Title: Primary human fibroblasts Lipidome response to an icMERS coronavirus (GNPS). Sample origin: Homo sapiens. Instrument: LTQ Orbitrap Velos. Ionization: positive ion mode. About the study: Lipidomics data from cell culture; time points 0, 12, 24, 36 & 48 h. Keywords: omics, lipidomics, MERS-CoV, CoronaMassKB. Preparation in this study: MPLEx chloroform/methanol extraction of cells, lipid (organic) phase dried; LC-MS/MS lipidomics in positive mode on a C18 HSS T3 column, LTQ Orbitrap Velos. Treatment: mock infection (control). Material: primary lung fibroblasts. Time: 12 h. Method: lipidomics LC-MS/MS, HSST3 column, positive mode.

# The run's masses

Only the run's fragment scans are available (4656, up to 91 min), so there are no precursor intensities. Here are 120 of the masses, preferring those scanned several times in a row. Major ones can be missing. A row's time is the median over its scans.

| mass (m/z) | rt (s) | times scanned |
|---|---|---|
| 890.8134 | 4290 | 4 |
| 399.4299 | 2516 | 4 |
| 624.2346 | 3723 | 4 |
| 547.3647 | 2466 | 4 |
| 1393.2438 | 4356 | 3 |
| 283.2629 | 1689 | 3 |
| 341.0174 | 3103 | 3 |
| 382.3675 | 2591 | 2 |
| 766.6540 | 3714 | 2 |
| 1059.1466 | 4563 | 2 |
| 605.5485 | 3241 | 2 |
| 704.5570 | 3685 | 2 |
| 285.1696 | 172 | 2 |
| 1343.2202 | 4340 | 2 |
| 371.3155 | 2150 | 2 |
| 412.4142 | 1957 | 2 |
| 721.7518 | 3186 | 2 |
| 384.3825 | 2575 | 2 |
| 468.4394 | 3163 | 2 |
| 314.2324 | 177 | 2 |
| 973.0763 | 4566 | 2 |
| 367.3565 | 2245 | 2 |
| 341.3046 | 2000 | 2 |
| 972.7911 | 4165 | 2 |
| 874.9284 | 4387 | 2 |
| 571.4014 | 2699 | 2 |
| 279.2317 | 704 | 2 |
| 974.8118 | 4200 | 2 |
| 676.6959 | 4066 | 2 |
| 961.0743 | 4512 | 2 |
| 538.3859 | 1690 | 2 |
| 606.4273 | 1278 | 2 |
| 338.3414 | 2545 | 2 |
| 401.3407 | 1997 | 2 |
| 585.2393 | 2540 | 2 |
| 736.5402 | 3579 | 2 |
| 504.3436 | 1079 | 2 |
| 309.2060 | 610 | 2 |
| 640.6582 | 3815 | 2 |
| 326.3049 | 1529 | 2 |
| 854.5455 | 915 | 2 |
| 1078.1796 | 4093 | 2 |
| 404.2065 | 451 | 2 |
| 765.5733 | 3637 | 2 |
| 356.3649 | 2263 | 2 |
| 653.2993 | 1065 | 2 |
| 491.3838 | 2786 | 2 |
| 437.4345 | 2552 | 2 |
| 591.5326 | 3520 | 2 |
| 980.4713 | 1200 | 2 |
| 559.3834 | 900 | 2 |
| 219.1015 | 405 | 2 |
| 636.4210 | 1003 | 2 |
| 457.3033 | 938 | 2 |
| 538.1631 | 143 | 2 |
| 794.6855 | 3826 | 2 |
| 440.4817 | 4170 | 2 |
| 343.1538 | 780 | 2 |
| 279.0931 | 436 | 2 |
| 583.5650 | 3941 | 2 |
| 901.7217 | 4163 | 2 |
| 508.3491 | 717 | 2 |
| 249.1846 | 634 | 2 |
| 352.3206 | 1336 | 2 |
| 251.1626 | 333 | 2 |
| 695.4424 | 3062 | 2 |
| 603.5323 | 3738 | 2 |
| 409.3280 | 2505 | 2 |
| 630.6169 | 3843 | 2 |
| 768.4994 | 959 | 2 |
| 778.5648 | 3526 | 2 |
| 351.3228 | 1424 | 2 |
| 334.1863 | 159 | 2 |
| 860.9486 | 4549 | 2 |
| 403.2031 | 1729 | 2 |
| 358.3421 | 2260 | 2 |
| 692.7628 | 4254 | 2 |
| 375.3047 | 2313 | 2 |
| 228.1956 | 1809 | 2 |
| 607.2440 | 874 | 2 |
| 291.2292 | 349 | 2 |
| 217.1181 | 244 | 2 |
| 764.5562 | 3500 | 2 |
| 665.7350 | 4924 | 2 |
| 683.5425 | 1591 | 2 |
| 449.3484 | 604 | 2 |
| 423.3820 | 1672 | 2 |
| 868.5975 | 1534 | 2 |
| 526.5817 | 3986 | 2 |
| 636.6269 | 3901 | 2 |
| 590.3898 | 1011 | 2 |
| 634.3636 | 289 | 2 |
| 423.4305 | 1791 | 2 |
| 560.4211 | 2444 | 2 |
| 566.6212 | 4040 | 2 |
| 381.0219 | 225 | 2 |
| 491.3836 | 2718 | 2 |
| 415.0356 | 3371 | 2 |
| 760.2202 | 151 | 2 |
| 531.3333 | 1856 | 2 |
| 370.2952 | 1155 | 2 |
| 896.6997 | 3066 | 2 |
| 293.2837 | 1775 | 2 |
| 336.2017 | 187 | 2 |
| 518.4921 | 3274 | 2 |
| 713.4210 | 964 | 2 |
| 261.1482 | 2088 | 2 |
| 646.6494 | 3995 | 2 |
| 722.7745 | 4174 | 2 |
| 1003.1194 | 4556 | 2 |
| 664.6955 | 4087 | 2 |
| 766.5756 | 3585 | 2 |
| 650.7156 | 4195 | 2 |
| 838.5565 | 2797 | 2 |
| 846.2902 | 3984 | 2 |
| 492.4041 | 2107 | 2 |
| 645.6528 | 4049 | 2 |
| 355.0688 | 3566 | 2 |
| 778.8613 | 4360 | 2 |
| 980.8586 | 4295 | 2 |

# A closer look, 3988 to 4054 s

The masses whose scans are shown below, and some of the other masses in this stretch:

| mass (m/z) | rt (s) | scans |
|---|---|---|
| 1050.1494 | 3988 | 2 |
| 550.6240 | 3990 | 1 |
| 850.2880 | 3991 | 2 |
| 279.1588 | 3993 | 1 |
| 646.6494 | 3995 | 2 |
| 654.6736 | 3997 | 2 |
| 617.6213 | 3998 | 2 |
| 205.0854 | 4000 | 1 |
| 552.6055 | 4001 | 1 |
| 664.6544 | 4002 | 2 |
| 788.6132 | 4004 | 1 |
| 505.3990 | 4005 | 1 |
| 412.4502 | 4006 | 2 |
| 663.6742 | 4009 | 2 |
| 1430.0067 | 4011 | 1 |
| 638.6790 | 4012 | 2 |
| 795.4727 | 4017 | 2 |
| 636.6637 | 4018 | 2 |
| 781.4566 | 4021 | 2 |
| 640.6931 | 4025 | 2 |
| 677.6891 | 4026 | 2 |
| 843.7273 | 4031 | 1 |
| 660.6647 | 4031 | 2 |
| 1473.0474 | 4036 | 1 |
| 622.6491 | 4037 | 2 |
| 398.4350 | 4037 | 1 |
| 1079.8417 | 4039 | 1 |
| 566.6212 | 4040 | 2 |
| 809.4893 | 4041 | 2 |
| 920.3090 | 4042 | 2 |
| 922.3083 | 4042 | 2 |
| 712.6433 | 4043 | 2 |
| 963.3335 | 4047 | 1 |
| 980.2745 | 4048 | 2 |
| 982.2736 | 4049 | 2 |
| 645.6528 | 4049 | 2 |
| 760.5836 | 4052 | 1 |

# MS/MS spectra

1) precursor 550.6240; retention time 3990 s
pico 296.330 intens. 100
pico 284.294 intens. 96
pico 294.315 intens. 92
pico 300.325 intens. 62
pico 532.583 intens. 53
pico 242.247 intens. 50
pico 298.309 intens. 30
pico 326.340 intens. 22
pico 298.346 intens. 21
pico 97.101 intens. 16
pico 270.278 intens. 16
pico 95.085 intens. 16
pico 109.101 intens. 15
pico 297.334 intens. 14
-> Small ions: 109.101 C8H13+, 97.101 C7H13+, 95.085 C7H11+.

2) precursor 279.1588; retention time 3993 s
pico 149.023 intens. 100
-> Ion C16H23O4+, likely [M+H]+ of C16H22O4; structure open. A better scan would help confirm this. (p = 0.90).
Assigned peaks: 149.023: C8H5O3+ (loss of C8H18O)

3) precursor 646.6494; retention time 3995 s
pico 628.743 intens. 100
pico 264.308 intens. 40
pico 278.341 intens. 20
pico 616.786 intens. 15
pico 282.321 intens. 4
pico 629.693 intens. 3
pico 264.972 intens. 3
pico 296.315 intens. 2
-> The ion is C43H84NO2+. A better scan would help confirm this. Some main peaks are unassigned, so the spectrum may be mixed.

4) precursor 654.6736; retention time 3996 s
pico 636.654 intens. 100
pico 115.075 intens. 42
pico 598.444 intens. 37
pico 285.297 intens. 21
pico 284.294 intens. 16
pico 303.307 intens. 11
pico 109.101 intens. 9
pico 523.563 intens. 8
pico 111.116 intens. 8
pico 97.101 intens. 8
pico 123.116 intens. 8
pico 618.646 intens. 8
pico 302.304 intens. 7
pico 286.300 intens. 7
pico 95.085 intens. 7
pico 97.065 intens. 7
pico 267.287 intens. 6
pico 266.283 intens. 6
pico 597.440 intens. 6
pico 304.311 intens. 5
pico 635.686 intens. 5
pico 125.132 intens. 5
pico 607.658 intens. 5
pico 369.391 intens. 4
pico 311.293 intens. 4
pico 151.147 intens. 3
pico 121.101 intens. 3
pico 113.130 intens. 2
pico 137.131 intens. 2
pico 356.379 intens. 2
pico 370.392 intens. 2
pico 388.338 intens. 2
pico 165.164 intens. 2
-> Tentative composition C42H88NO3+.

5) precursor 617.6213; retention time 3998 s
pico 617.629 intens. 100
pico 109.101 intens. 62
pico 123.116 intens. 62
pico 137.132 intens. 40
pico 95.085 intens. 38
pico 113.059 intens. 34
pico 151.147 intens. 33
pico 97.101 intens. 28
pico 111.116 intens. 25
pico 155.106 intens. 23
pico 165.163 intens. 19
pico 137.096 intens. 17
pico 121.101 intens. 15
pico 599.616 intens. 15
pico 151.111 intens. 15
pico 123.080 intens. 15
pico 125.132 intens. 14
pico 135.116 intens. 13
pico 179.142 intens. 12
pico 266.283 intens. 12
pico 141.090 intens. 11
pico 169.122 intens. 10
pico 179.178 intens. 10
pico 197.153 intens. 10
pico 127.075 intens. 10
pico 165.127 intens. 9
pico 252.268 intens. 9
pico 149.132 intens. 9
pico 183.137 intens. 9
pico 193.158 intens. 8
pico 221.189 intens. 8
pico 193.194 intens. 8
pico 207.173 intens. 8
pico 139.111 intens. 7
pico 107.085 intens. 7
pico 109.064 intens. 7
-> Tentative formulas, best first: C42H81O2+, score 0.68. If C42H81O2+: peaks explained: 221.189 C15H25O+, 207.173 C14H23O+, 197.153 C12H21O2+, 193.194 C14H25+, 193.158 C13H21O+, 183.137 C11H19O2+, 179.178 C13H23+, 179.142 C12H19O+, 169.122 C10H17O2+, 165.163 C12H21+, 165.127 C11H17O+, 155.106 C9H15O2+, 151.147 C11H19+, 151.111 C10H15O+, 149.132 C11H17+, 141.090 C8H13O2+, 139.111 C9H15O+, 137.132 C10H17+, 137.096 C9H13O+, 135.116 C10H15+, 127.075 C7H11O2+, 125.132 C9H17+, 123.116 C9H15+, 123.080 C8H11O+, 121.101 C9H13+, 113.059 C6H9O2+, 111.116 C8H15+, 109.101 C8H13+, 109.064 C7H9O+, 107.085 C8H11+, 97.101 C7H13+, 95.085 C7H11+.

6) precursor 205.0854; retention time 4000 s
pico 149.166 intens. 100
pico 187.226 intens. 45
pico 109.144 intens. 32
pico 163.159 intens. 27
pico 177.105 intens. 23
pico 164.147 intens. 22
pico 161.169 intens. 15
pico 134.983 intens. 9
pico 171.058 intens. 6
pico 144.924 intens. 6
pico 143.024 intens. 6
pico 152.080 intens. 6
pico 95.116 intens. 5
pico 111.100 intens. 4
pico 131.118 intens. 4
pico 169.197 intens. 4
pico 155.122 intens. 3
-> The ion is C12H13O3+. A better scan would help confirm this. Some main peaks are unassigned, so the spectrum may be mixed.

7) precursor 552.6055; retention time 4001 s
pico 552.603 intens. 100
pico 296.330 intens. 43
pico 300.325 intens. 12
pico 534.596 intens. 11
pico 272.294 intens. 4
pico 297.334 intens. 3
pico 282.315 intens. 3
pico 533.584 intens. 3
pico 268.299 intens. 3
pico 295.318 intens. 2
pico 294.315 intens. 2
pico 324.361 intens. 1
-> Ion C37H78NO+; neutral C37H77NO, RDBE 0; structure open.
Assigned peaks: 268.299: C18H38N+ | 272.294: C17H38NO+ | 282.315: C19H40N+ | 294.315: C20H40N+ | 296.330: C20H42N+ | 300.325: C19H42NO+ | 534.596: C37H76N+ (loss of H2O) | 552.603: C37H78NO+ (precursor)

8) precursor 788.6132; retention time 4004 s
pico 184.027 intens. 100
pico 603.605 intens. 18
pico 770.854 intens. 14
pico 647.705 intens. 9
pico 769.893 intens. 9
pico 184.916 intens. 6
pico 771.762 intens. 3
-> Tentative composition C44H87NO8P+. (p = 0.72). Class: Glycerophospholipids.
Assigned peaks: 603.605: C41H79O2+ (loss of C3H8NO6P)

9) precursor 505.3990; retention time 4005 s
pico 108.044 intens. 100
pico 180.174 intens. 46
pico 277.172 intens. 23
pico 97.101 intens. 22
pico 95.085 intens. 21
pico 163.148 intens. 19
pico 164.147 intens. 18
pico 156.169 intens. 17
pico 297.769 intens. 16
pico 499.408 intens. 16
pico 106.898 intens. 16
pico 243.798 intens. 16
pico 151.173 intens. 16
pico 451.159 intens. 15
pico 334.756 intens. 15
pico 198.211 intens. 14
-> Tentative composition C30H53N2O4+. A better scan would help confirm this. (p = 0.74).
Assigned peaks: 95.085: C7H11+ | 97.101: C7H13+ | 108.044: C6H6NO+ | 163.148: C12H19+ | 180.174: C12H22N+

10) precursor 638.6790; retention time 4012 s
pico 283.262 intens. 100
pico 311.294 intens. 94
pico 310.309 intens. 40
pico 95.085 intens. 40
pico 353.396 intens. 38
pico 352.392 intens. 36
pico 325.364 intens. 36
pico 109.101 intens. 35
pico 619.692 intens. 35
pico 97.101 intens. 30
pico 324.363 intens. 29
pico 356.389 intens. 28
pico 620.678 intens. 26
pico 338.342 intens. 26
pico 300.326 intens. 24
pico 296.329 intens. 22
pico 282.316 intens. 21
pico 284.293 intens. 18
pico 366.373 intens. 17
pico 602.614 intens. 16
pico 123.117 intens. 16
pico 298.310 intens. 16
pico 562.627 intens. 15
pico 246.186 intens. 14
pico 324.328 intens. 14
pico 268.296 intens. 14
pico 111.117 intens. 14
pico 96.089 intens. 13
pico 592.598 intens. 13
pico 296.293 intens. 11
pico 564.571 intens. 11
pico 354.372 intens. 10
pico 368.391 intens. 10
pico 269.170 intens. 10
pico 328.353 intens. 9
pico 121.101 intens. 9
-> Tentative composition C42H88NO2+. A better scan would help confirm this. (p = 0.69).
Assigned peaks: 95.085: C7H11+ | 97.101: C7H13+ | 109.101: C8H13+ | 111.117: C8H15+ | 121.101: C9H13+ | 123.117: C9H15+ | 282.316: C19H40N+ | 283.262: C18H35O2+ | 284.293: C18H38NO+ | 296.293: C19H38NO+ | 296.329: C20H42N+ | 298.310: C19H40NO+ | 300.326: C19H42NO+ | 310.309: C20H40NO+ | 311.294: C20H39O2+ | 324.363: C22H46N+ | 338.342: C22H44NO+ | 352.392: C24H50N+ | 354.372: C23H48NO+ | 356.389: C23H50NO+ | 562.627: C39H80N+ (loss of C3H8O2)

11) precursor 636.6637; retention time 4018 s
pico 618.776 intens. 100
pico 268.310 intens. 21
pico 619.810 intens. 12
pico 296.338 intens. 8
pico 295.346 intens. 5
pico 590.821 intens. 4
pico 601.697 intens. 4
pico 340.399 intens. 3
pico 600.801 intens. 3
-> The ion is C42H86NO2+. A better scan would help confirm this.

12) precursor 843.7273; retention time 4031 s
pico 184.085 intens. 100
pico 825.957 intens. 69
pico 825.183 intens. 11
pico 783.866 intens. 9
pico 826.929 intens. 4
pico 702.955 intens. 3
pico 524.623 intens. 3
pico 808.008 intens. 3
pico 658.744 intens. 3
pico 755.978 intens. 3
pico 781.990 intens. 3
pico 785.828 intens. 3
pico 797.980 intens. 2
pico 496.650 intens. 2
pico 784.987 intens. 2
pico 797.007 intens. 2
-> Tentative composition C49H100N2O6P+. A better scan would help confirm this. (p = 0.73)

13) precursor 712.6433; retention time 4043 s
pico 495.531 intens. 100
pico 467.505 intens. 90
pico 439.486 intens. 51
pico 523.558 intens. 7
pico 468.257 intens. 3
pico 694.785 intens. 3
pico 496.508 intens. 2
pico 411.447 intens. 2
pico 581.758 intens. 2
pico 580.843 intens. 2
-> The ion is C43H86NO6+. (p = 0.98). Class: Glycerolipids. A better scan would help confirm this.
Assigned peaks: 439.486: C30H63O+

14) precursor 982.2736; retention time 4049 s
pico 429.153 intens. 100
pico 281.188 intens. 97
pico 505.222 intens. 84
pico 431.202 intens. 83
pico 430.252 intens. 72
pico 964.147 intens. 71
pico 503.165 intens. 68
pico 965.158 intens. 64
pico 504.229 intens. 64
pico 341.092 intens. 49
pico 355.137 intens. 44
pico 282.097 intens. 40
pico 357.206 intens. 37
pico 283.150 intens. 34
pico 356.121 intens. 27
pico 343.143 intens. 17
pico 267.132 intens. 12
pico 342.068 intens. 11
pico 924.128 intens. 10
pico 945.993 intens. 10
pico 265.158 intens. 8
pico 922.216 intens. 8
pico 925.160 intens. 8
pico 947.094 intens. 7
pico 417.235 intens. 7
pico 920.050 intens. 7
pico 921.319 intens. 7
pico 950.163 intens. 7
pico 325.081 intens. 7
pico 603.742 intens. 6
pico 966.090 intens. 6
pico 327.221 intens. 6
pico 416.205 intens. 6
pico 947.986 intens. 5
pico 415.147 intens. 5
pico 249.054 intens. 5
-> Likely siloxane background ion. A better scan would help confirm this. (p = 0.93)

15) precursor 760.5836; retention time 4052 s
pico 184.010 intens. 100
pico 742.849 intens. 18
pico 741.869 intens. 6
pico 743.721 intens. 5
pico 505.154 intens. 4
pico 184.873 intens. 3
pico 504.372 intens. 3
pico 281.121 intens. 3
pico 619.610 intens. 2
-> Tentative composition C42H83NO8P+. A better scan would help confirm this.

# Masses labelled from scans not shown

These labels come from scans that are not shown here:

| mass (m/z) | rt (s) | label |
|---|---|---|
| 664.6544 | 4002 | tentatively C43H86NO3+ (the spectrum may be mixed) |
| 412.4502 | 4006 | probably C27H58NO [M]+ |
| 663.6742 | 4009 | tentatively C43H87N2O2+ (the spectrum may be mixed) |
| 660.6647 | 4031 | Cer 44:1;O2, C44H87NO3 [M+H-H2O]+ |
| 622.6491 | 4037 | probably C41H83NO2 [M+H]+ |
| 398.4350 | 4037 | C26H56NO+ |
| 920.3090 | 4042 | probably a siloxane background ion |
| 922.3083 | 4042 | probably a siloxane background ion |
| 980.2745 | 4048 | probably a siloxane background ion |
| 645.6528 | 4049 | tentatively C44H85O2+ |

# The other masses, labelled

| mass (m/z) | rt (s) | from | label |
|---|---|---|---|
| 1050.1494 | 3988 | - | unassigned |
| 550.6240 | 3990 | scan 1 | unassigned |
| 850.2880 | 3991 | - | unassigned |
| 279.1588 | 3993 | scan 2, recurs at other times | probably C16H22O4 [M+H]+ (perhaps background, or a peak's tail) |
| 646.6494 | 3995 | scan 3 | probably C43H84NO2+ (the spectrum may be mixed) |
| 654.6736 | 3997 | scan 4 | tentatively C42H88NO3+ |
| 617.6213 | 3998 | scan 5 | unassigned |
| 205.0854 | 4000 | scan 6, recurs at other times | probably C12H13O3+ (the spectrum may be mixed) (perhaps background, or a peak's tail) |
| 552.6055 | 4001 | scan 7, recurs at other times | C37H78NO+ (perhaps background, or a peak's tail) |
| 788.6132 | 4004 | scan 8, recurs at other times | tentatively C44H87NO8P+ (perhaps background, or a peak's tail) |
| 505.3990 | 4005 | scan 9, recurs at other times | tentatively C30H53N2O4+ (perhaps background, or a peak's tail) |
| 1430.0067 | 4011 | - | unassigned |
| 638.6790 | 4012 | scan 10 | tentatively C42H88NO2+ |
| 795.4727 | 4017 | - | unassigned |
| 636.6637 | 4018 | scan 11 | probably C42H86NO2+ |
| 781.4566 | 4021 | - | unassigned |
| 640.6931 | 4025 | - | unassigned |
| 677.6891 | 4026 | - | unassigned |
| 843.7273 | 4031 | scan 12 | tentatively C49H100N2O6P+ |
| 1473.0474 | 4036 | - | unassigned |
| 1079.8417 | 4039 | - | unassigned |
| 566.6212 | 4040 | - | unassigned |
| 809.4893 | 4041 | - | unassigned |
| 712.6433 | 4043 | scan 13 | probably C43H86NO6+ |
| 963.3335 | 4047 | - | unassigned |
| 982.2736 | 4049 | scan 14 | probably a siloxane background ion |
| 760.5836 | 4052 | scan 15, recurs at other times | tentatively C42H83NO8P+ (perhaps background, or a peak's tail) |